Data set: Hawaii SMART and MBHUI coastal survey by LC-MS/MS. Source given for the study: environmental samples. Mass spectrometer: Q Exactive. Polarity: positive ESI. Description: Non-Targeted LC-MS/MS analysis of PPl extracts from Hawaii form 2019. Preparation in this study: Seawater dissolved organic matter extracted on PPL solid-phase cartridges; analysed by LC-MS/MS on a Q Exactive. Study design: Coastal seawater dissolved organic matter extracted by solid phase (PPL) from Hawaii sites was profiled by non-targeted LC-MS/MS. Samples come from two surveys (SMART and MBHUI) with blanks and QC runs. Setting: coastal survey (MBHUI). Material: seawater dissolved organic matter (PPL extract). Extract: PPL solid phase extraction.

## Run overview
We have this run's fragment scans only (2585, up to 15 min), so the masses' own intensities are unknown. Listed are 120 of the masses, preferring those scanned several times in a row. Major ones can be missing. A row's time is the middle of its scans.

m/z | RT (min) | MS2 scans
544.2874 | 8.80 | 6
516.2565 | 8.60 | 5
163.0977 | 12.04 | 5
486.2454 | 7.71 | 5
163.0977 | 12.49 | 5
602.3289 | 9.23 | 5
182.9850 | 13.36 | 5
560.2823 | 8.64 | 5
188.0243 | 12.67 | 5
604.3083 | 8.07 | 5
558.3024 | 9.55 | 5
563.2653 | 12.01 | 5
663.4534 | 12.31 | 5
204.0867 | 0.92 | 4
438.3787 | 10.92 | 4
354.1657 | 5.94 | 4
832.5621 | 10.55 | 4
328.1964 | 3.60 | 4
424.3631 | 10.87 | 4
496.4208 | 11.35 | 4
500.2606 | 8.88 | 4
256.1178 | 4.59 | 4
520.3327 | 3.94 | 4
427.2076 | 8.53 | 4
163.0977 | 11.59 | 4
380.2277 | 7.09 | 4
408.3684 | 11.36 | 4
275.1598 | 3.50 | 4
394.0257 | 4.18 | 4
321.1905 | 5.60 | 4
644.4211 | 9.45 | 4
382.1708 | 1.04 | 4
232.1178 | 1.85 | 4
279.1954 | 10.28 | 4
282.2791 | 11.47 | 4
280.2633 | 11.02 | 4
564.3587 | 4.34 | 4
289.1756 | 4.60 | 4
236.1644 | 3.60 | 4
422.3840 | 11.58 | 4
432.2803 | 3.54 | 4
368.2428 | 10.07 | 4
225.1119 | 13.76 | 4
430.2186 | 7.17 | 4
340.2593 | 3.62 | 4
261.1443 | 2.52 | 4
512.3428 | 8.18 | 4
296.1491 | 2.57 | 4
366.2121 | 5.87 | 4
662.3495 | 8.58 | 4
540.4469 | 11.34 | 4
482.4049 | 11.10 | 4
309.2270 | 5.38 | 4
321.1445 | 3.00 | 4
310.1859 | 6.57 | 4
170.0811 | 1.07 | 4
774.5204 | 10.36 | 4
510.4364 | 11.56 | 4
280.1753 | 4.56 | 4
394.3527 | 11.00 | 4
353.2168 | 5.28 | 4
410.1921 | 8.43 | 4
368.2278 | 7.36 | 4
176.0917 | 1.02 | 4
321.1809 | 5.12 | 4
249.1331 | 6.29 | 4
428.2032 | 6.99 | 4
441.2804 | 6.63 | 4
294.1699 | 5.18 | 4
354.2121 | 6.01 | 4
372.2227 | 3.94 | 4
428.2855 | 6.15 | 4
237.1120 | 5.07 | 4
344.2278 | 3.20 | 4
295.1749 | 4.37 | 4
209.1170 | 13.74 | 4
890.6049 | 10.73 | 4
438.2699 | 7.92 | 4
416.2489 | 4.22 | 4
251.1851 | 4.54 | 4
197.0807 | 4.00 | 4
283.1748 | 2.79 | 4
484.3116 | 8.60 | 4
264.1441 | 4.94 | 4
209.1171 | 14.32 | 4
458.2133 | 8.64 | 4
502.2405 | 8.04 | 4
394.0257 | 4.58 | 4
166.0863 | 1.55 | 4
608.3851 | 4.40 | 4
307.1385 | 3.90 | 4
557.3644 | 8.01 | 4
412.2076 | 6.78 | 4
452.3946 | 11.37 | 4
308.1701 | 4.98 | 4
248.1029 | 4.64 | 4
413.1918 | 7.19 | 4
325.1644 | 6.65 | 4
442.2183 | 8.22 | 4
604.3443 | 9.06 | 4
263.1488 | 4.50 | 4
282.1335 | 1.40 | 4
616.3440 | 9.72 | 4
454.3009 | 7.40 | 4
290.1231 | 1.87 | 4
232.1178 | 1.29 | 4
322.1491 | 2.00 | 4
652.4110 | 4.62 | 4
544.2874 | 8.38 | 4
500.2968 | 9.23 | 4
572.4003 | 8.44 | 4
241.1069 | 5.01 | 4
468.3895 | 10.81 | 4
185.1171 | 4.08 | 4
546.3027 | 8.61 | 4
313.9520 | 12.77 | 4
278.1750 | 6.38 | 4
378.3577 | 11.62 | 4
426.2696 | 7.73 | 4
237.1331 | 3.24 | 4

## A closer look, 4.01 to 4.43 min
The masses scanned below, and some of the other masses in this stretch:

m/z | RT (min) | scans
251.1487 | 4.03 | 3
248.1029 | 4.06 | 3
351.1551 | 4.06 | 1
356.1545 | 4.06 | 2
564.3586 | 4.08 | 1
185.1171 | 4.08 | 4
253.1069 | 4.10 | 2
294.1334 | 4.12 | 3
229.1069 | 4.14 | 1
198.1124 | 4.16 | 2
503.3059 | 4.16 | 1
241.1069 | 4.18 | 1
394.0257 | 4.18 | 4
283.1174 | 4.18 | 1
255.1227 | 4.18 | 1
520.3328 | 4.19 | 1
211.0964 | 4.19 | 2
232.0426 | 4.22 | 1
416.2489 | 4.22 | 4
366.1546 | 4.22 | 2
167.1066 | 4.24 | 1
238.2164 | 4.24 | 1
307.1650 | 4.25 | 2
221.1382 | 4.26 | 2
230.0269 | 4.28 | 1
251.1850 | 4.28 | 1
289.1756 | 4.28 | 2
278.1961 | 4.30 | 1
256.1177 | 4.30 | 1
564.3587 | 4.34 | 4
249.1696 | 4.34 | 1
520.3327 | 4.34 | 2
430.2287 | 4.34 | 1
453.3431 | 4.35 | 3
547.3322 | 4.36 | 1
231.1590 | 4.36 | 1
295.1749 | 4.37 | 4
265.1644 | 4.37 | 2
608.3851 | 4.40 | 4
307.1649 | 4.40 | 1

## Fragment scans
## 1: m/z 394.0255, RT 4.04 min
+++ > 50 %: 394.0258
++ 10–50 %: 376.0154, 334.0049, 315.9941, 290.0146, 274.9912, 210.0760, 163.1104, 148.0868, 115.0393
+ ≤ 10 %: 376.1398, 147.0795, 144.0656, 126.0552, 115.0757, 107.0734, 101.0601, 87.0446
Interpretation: Mass differences fit H2O to 376.0154, C2H4O2 to 334.0049. Formula candidates: C12H12NO14+ 0.90. Under C12H12NO14+: peaks explained: 376.0154 C12H10NO13+, 334.0049 C10H8NO12+, 315.9941 C10H6NO11+, 290.0146 C9H8NO10+, 126.0552 C6H8NO2+, 115.0393 C5H7O3+, 87.0446 C4H7O2+. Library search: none.

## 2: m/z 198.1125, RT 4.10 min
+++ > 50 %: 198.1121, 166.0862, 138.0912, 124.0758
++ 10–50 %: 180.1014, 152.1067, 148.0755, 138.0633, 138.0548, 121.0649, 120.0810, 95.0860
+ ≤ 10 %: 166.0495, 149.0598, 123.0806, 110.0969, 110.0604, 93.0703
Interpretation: The ion is C10H16NO3+. Confidence 1.00.
Peak formulas, by exact mass:
198.1121 precursor
166.0862 C9H12NO2+
152.1067 C9H14NO+
149.0598 C9H9O2+
148.0755 C9H10NO+
138.0912 C8H12NO+
138.0548 C7H8NO2+
124.0758 C7H10NO+
123.0806 C8H11O+
121.0649 C8H9O+
120.0810 C8H10N+
110.0969 C7H12N+
110.0604 C6H8NO+
95.0860 C7H11+
93.0703 C7H9+

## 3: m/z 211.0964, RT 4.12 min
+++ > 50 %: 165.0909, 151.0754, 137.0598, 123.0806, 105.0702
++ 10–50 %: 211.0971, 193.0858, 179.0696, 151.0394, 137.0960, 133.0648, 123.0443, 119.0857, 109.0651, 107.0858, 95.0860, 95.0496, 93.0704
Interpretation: The ion is C11H15O4+. Confidence 1.00.
Peak formulas, by exact mass:
211.0971 precursor
193.0858 C11H13O3+
165.0909 C10H13O2+
151.0754 C9H11O2+
151.0394 C8H7O3+
137.0960 C9H13O+
137.0598 C8H9O2+
133.0648 C9H9O+
123.0806 C8H11O+
123.0443 C7H7O2+
119.0857 C9H11+
109.0651 C7H9O+
107.0858 C8H11+
105.0702 C8H9+
95.0860 C7H11+
95.0496 C6H7O+
93.0704 C7H9+

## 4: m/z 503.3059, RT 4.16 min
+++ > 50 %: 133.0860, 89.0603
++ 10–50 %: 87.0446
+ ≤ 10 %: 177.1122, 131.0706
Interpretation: [M+H]+, C22H46O12, OCCOCCOCCOCCOCCOCCOCCOCCOCCOCCOCCO, undecaethylene glycol [level 2].
Peak formulas, by exact mass:
177.1122 C8H17O4+ (*CCOCCOCCOCCO)
133.0860 C6H13O3+ (*CCOCCOCCO)
131.0706 C6H11O3+
89.0603 C4H9O2+ (*CCOCCO)
87.0446 C4H7O2+

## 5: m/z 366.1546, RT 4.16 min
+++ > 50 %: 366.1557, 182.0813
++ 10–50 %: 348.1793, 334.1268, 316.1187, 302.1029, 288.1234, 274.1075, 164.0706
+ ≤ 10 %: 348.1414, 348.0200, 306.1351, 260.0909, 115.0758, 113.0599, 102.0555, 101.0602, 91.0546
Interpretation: The ion is C18H24NO7+. Confidence 0.99.
Peak formulas, by exact mass:
366.1557 precursor
316.1187 C17H18NO5+
306.1351 C16H20NO5+
302.1029 C16H16NO5+
288.1234 C16H18NO4+
274.1075 C15H16NO4+
182.0813 C9H12NO3+
164.0706 C9H10NO2+
115.0758 C6H11O2+
113.0599 C6H9O2+
102.0555 C4H8NO2+
101.0602 C5H9O2+
91.0546 C7H7+

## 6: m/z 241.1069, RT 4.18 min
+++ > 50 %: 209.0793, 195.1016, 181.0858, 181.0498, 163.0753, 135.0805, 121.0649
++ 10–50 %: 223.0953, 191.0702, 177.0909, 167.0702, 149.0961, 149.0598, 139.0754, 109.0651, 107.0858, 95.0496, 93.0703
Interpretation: The ion is C12H17O5+. Confidence 1.00.
Peak formulas, by exact mass:
195.1016 C11H15O3+
191.0702 C11H11O3+
181.0858 C10H13O3+
181.0498 C9H9O4+
177.0909 C11H13O2+
167.0702 C9H11O3+
163.0753 C10H11O2+
149.0961 C10H13O+
149.0598 C9H9O2+
139.0754 C8H11O2+
135.0805 C9H11O+
121.0649 C8H9O+
109.0651 C7H9O+
107.0858 C8H11+
95.0496 C6H7O+
93.0703 C7H9+

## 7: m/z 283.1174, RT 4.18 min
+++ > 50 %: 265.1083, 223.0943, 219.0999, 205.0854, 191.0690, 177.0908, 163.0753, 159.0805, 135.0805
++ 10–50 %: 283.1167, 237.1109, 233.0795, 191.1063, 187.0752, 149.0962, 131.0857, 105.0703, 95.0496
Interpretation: The ion is C14H19O6+. Confidence 0.99.
Peak formulas, by exact mass:
283.1167 precursor
265.1083 C14H17O5+
191.1063 C12H15O2+
187.0752 C12H11O2+
177.0908 C11H13O2+
163.0753 C10H11O2+
159.0805 C11H11O+
149.0962 C10H13O+
135.0805 C9H11O+
131.0857 C10H11+
105.0703 C8H9+
95.0496 C6H7O+

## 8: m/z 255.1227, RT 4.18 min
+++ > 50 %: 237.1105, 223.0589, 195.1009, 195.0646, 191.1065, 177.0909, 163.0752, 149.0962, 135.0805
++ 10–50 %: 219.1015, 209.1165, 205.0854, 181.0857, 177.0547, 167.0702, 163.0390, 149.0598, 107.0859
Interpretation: C13H19O5+; most likely C13H18O5 as [M+H]+. No structure assigned. Confidence 0.82.
Peak formulas, by exact mass:
219.1015 C13H15O3+
191.1065 C12H15O2+
181.0857 C10H13O3+
177.0909 C11H13O2+
177.0547 C10H9O3+
167.0702 C9H11O3+
163.0752 C10H11O2+
149.0962 C10H13O+
149.0598 C9H9O2+
135.0805 C9H11O+
107.0859 C8H11+

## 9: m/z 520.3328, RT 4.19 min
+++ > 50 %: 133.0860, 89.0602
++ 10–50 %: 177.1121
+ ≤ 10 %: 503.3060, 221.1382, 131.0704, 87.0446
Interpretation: Comes out with scan 4, and the two masses fit one molecule, C22H46O12, as [M+H]+ there and [M+NH4]+ here. undecaethylene glycol, C22H46O12, [M+NH4]+, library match (level 2). SMILES OCCOCCOCCOCCOCCOCCOCCOCCOCCOCCOCCO.
Peak formulas, by exact mass:
221.1382 C10H21O5+ (*CCOCCOCCOCCOCCO)
177.1121 C8H17O4+ (*CCOCCOCCOCCO)
133.0860 C6H13O3+ (*CCOCCOCCO)
131.0704 C6H11O3+
89.0602 C4H9O2+ (*CCOCCO)
87.0446 C4H7O2+

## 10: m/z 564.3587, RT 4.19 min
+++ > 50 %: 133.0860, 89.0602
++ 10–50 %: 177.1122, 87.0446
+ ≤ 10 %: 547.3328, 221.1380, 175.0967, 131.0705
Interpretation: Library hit: dodecaethylene glycol; C24H50O13; [M+NH4]+; OCCOCCOCCOCCOCCOCCOCCOCCOCCOCCOCCOCCO.
Peak formulas, by exact mass:
547.3328 C24H51O13+
177.1122 C8H17O4+ (*CCOCCOCCOCCO)
175.0967 C8H15O4+
133.0860 C6H13O3+ (*CCOCCOCCO)
131.0705 C6H11O3+
89.0602 C4H9O2+ (*CCOCCO)
87.0446 C4H7O2+

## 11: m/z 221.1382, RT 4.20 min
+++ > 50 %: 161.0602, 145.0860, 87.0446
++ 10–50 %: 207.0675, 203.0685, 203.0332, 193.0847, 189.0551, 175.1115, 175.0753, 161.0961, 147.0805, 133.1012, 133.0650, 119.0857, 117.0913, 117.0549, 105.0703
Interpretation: C10H21O5+; most likely C10H20O5 as [M+H]+. No structure assigned. Confidence 0.93.
Peak formulas, by exact mass:
145.0860 C7H13O3+
133.0650 C9H9O+
119.0857 C9H11+
117.0913 C6H13O2+
117.0549 C5H9O3+
105.0703 C8H9+
87.0446 C4H7O2+

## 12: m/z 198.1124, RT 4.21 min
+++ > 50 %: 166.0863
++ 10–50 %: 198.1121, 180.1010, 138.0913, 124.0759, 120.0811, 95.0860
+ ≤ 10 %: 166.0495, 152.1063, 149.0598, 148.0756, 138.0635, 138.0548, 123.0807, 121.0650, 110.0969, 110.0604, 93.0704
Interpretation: The ion is C10H16NO3+. Confidence 1.00.
Peak formulas, by exact mass:
198.1121 precursor
166.0863 C9H12NO2+
148.0756 C9H10NO+
138.0913 C8H12NO+
138.0548 C7H8NO2+
124.0759 C7H10NO+
123.0807 C8H11O+
121.0650 C8H9O+
120.0811 C8H10N+
110.0969 C7H12N+
95.0860 C7H11+
93.0704 C7H9+

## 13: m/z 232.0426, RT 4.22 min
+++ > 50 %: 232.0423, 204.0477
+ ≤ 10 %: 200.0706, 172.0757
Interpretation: Best ion formula, uncertain: C12H10NO2S+. Confidence 0.63.
Possible structures for C12H9NO2S [M+H]+ (probability):
17% 5-phenylsulfanylpyridine-2-carboxylic acid, O=C(O)c1ccc(Sc2ccccc2)cn1
13% 4-phenylsulfanylpyridine-2-carboxylic acid, O=C(O)c1cc(Sc2ccccc2)ccn1
70% other
Peak formulas, by exact mass:
232.0423 precursor
204.0477 C11H10NOS+
200.0706 C12H10NO2+

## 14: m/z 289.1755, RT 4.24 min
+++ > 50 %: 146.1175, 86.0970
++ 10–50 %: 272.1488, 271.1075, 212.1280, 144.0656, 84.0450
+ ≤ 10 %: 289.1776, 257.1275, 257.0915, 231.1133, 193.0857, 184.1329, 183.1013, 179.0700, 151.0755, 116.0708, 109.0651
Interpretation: C13H25N2O5+; most likely C13H24N2O5 as [M+H]+. No structure assigned. Confidence 0.96. Likely class: Carboxylic acids and derivatives.
Possible structures for C13H24N2O5 [M+H]+ (probability):
13% COC(=O)C(N)CCC(=O)NC(CC(C)C)C(=O)OC (in silico)
87% other
Peak formulas, by exact mass:
289.1776 precursor
212.1280 C11H18NO3+
193.0857 C11H13O3+
146.1175 C7H16NO2+
144.0656 C6H10NO3+
116.0708 C5H10NO2+
86.0970 C5H12N+
84.0450 C4H6NO+

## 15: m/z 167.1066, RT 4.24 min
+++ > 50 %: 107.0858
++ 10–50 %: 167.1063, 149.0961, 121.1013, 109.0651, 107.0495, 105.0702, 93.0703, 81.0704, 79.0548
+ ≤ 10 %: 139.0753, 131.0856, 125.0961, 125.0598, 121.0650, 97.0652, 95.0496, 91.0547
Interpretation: The ion is C10H15O2+. Confidence 1.00.
Peak formulas, by exact mass:
167.1063 precursor
149.0961 C10H13O+
139.0753 C8H11O2+
131.0856 C10H11+
125.0961 C8H13O+
125.0598 C7H9O2+
121.1013 C9H13+
121.0650 C8H9O+
109.0651 C7H9O+
107.0858 C8H11+
107.0495 C7H7O+
105.0702 C8H9+
97.0652 C6H9O+
95.0496 C6H7O+
93.0703 C7H9+
91.0547 C7H7+
81.0704 C6H9+
79.0548 C6H7+

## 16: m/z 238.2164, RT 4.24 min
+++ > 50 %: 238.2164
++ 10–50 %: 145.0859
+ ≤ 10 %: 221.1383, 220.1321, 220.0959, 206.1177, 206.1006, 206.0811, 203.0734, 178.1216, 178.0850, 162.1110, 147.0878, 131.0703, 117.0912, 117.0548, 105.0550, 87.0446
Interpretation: No formula scored well. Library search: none.

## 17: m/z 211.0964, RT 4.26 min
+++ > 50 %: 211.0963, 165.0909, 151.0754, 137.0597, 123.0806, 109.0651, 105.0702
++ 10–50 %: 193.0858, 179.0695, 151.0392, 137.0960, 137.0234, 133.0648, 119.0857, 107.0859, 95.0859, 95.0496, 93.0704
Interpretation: The ion is C11H15O4+. Confidence 1.00.
Peak formulas, by exact mass:
211.0963 precursor
193.0858 C11H13O3+
165.0909 C10H13O2+
151.0754 C9H11O2+
151.0392 C8H7O3+
137.0960 C9H13O+
137.0597 C8H9O2+
137.0234 C7H5O3+
133.0648 C9H9O+
123.0806 C8H11O+
119.0857 C9H11+
109.0651 C7H9O+
107.0859 C8H11+
105.0702 C8H9+
95.0859 C7H11+
95.0496 C6H7O+
93.0704 C7H9+

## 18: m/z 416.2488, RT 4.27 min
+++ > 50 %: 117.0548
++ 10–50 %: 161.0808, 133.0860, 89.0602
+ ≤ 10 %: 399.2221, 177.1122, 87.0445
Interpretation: Tentatively COC(=O)COCCOCCOCCOCCOCCOCCOCCO or a related isomer (C17H34O10, [M+NH4]+). Confidence 0.52.
Possible structures for C17H34O10 [M+NH4]+ (probability):
38% COC(=O)COCCOCCOCCOCCOCCOCCOCCO
62% other
Peak formulas, by exact mass:
177.1122 C8H17O4+
161.0808 C7H13O4+
133.0860 C6H13O3+
117.0548 C5H9O3+
89.0602 C4H9O2+

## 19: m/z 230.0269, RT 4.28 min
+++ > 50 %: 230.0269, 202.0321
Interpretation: Best ion formula, uncertain: C12H8NO2S+. Confidence 0.65.
Peak formulas, by exact mass:
230.0269 precursor
202.0321 C11H8NOS+

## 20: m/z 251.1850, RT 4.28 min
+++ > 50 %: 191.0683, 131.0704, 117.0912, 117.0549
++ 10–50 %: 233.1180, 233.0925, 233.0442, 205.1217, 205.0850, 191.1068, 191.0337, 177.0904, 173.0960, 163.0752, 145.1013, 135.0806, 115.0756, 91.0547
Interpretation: Small ions: 117.0912 C6H13O2+, 91.0547 C7H7+. No formula scored well. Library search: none.

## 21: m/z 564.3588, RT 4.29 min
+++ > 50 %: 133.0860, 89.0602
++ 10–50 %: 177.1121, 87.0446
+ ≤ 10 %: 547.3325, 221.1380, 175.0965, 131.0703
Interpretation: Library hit: dodecaethylene glycol; C24H50O13; [M+NH4]+; OCCOCCOCCOCCOCCOCCOCCOCCOCCOCCOCCOCCO.
Peak formulas, by exact mass:
177.1121 C8H17O4+ (*CCOCCOCCOCCO)
175.0965 C8H15O4+
133.0860 C6H13O3+ (*CCOCCOCCO)
131.0703 C6H11O3+
89.0602 C4H9O2+ (*CCOCCO)
87.0446 C4H7O2+

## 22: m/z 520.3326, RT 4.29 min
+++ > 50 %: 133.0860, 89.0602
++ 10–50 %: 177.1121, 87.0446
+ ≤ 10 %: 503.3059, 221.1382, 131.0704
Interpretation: Level 2: undecaethylene glycol | C22H46O12 | [M+NH4]+ | OCCOCCOCCOCCOCCOCCOCCOCCOCCOCCOCCO.
Peak formulas, by exact mass:
221.1382 C10H21O5+ (*CCOCCOCCOCCOCCO)
177.1121 C8H17O4+ (*CCOCCOCCOCCO)
133.0860 C6H13O3+ (*CCOCCOCCO)
131.0704 C6H11O3+
89.0602 C4H9O2+ (*CCOCCO)
87.0446 C4H7O2+

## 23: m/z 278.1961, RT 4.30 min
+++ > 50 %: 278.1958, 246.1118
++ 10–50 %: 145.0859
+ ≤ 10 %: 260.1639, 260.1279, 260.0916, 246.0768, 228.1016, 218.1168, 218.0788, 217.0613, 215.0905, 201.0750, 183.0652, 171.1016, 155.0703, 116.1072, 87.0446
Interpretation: Small ions: 145.0859 C7H13O3+, 116.1072 C6H14NO+, 87.0446 C4H7O2+. No formula scored well. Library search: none.

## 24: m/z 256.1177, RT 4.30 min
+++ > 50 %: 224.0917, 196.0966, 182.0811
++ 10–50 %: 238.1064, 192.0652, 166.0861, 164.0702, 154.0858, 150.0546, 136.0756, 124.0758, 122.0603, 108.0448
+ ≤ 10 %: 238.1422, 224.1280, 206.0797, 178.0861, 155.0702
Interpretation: The ion is C12H18NO5+. Confidence 1.00.
Peak formulas, by exact mass:
224.0917 C11H14NO4+
196.0966 C10H14NO3+
192.0652 C10H10NO3+
182.0811 C9H12NO3+
178.0861 C10H12NO2+
166.0861 C9H12NO2+
164.0702 C9H10NO2+
155.0702 C8H11O3+
154.0858 C8H12NO2+
150.0546 C8H8NO2+
136.0756 C8H10NO+
124.0758 C7H10NO+
122.0603 C7H8NO+
108.0448 C6H6NO+

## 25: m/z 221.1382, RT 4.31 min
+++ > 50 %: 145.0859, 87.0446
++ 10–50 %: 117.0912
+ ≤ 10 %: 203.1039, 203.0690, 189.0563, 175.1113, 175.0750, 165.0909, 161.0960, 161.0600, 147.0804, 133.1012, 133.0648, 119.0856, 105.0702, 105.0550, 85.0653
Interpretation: C10H21O5+; most likely C10H20O5 as [M+H]+. No structure assigned. Confidence 0.95.
Peak formulas, by exact mass:
145.0859 C7H13O3+
133.0648 C9H9O+
119.0856 C9H11+
117.0912 C6H13O2+
105.0702 C8H9+
105.0550 C4H9O3+
87.0446 C4H7O2+
85.0653 C5H9O+

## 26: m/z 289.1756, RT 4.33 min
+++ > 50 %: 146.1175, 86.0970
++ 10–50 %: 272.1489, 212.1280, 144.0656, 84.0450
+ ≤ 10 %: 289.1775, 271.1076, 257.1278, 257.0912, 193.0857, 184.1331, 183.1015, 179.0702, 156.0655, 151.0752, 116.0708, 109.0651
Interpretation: C13H25N2O5+; most likely C13H24N2O5 as [M+H]+. No structure assigned. Confidence 0.97. Likely class: Carboxylic acids and derivatives.
Possible structures for C13H24N2O5 [M+H]+ (probability):
13% COC(=O)C(N)CCC(=O)NC(CC(C)C)C(=O)OC (in silico)
87% other
Peak formulas, by exact mass:
289.1775 precursor
212.1280 C11H18NO3+
146.1175 C7H16NO2+
144.0656 C6H10NO3+
116.0708 C5H10NO2+
86.0970 C5H12N+
84.0450 C4H6NO+

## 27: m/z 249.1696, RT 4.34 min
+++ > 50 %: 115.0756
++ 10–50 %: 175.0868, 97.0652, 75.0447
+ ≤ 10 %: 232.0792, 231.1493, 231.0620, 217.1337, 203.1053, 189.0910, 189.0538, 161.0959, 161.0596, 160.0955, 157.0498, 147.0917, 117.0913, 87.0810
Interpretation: Best ion formula, uncertain: C12H25O5+. Another ion of the same compound would help confirm this. Confidence 0.89.
Peak formulas, by exact mass:
117.0913 C6H13O2+
115.0756 C6H11O2+
97.0652 C6H9O+
75.0447 C3H7O2+

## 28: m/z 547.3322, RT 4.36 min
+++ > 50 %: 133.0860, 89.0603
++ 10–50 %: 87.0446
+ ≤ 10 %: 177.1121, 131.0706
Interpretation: Elutes with scan 10, and together they fit one molecule, C24H50O13, as [M+NH4]+ there and [M+H]+ here. [M+H]+ of C24H50O13, probably dodecaethylene glycol, OCCOCCOCCOCCOCCOCCOCCOCCOCCOCCOCCOCCO. Confidence 0.84.
Possible structures for C24H50O13 [M+H]+ (probability):
84% dodecaethylene glycol, OCCOCCOCCOCCOCCOCCOCCOCCOCCOCCOCCOCCO
16% other
Peak formulas, by exact mass:
177.1121 C8H17O4+ (*CCOCCOCCOCCO)
133.0860 C6H13O3+ (*CCOCCOCCO)
89.0603 C4H9O2+ (*CCOCCO)
87.0446 C4H7O2+

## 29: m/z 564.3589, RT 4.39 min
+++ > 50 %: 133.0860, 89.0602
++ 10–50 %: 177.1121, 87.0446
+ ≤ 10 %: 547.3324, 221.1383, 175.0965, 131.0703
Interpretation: C24H50O13, seen as [M+NH4]+. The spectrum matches dodecaethylene glycol, OCCOCCOCCOCCOCCOCCOCCOCCOCCOCCOCCOCCO (MSI level 2).
Peak formulas, by exact mass:
221.1383 C10H21O5+ (*CCOCCOCCOCCOCCO)
177.1121 C8H17O4+ (*CCOCCOCCOCCO)
175.0965 C8H15O4+
133.0860 C6H13O3+ (*CCOCCOCCO)
131.0703 C6H11O3+
89.0602 C4H9O2+ (*CCOCCO)
87.0446 C4H7O2+

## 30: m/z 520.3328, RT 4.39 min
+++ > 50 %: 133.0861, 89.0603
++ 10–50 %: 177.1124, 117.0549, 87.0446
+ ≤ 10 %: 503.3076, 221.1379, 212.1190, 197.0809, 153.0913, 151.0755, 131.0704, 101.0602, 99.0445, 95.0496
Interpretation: [M+NH4]+ of C22H46O12. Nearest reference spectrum undecaethylene glycol, OCCOCCOCCOCCOCCOCCOCCOCCOCCOCCOCCO; the fit is partial, so an isomer is as likely.
Peak formulas, by exact mass:
503.3076 C22H47O12+
177.1124 C8H17O4+
133.0861 C6H13O3+
131.0704 C6H11O3+
89.0603 C4H9O2+
87.0446 C4H7O2+

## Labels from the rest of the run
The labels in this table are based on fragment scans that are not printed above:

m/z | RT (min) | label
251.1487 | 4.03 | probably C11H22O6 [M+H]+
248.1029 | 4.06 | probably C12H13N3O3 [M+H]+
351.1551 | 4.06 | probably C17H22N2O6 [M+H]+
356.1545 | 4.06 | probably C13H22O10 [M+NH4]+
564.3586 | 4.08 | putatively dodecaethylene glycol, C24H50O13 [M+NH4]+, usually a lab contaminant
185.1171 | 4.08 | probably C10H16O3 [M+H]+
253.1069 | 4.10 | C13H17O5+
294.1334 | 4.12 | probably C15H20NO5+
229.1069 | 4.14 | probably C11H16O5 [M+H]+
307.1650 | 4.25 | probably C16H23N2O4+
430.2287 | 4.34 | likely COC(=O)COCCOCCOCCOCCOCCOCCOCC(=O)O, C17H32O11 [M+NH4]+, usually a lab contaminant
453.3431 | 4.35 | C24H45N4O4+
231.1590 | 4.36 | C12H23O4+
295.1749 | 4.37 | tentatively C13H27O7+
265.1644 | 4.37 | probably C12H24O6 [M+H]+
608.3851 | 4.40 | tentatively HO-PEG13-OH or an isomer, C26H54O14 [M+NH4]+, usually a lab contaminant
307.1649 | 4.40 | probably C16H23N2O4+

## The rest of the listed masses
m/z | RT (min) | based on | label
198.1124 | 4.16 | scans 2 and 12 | C10H16NO3+
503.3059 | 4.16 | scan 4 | putatively undecaethylene glycol, C22H46O12 [M+H]+, usually a lab contaminant
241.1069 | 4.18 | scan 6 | C12H17O5+
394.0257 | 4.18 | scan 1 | unknown
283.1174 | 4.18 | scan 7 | C14H19O6+
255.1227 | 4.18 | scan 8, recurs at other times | probably C13H18O5 [M+H]+ (perhaps background, or a peak's tail)
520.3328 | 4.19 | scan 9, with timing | probably [M+NH4]+ of the molecule that gives 503.3059 (putatively undecaethylene glycol), usually a lab contaminant
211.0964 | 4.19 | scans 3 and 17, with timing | probably [M+H-H2O]+ of the molecule that gives 229.1069 (C11H16O5)
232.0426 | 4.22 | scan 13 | tentatively C12H10NO2S+
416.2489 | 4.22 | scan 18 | tentatively COC(=O)COCCOCCOCCOCCOCCOCCOCCO or an isomer, C17H34O10 [M+NH4]+, usually a lab contaminant
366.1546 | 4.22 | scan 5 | C18H24NO7+
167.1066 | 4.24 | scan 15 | C10H15O2+
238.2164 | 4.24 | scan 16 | unknown
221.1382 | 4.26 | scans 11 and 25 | probably C10H20O5 [M+H]+
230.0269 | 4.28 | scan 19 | tentatively C12H8NO2S+
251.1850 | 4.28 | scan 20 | unknown
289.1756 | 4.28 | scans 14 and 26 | probably C13H24N2O5 [M+H]+
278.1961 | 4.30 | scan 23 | unknown
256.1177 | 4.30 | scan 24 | C12H18NO5+
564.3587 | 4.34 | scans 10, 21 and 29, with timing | probably [M+NH4]+ of the molecule that gives 547.3322 (likely dodecaethylene glycol), usually a lab contaminant
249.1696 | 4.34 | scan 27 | tentatively C12H25O5+
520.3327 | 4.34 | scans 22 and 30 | putatively undecaethylene glycol, C22H46O12 [M+NH4]+, usually a lab contaminant
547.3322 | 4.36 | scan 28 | likely dodecaethylene glycol, C24H50O13 [M+H]+, usually a lab contaminant

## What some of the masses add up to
- At 4.14 min, 2 masses probably come from one molecule, C11H16O5: 229.1069 [M+H]+ and 211.0964 [M+H-H2O]+.
- At 4.16 min, 2 masses probably come from one molecule, putatively undecaethylene glycol (C22H46O12), usually a lab contaminant: 503.3059 [M+H]+ and 520.3328 [M+NH4]+.
- At 4.36 min, 2 masses probably come from one molecule, likely dodecaethylene glycol (C24H50O13), usually a lab contaminant: 547.3322 [M+H]+ and 564.3587 [M+NH4]+.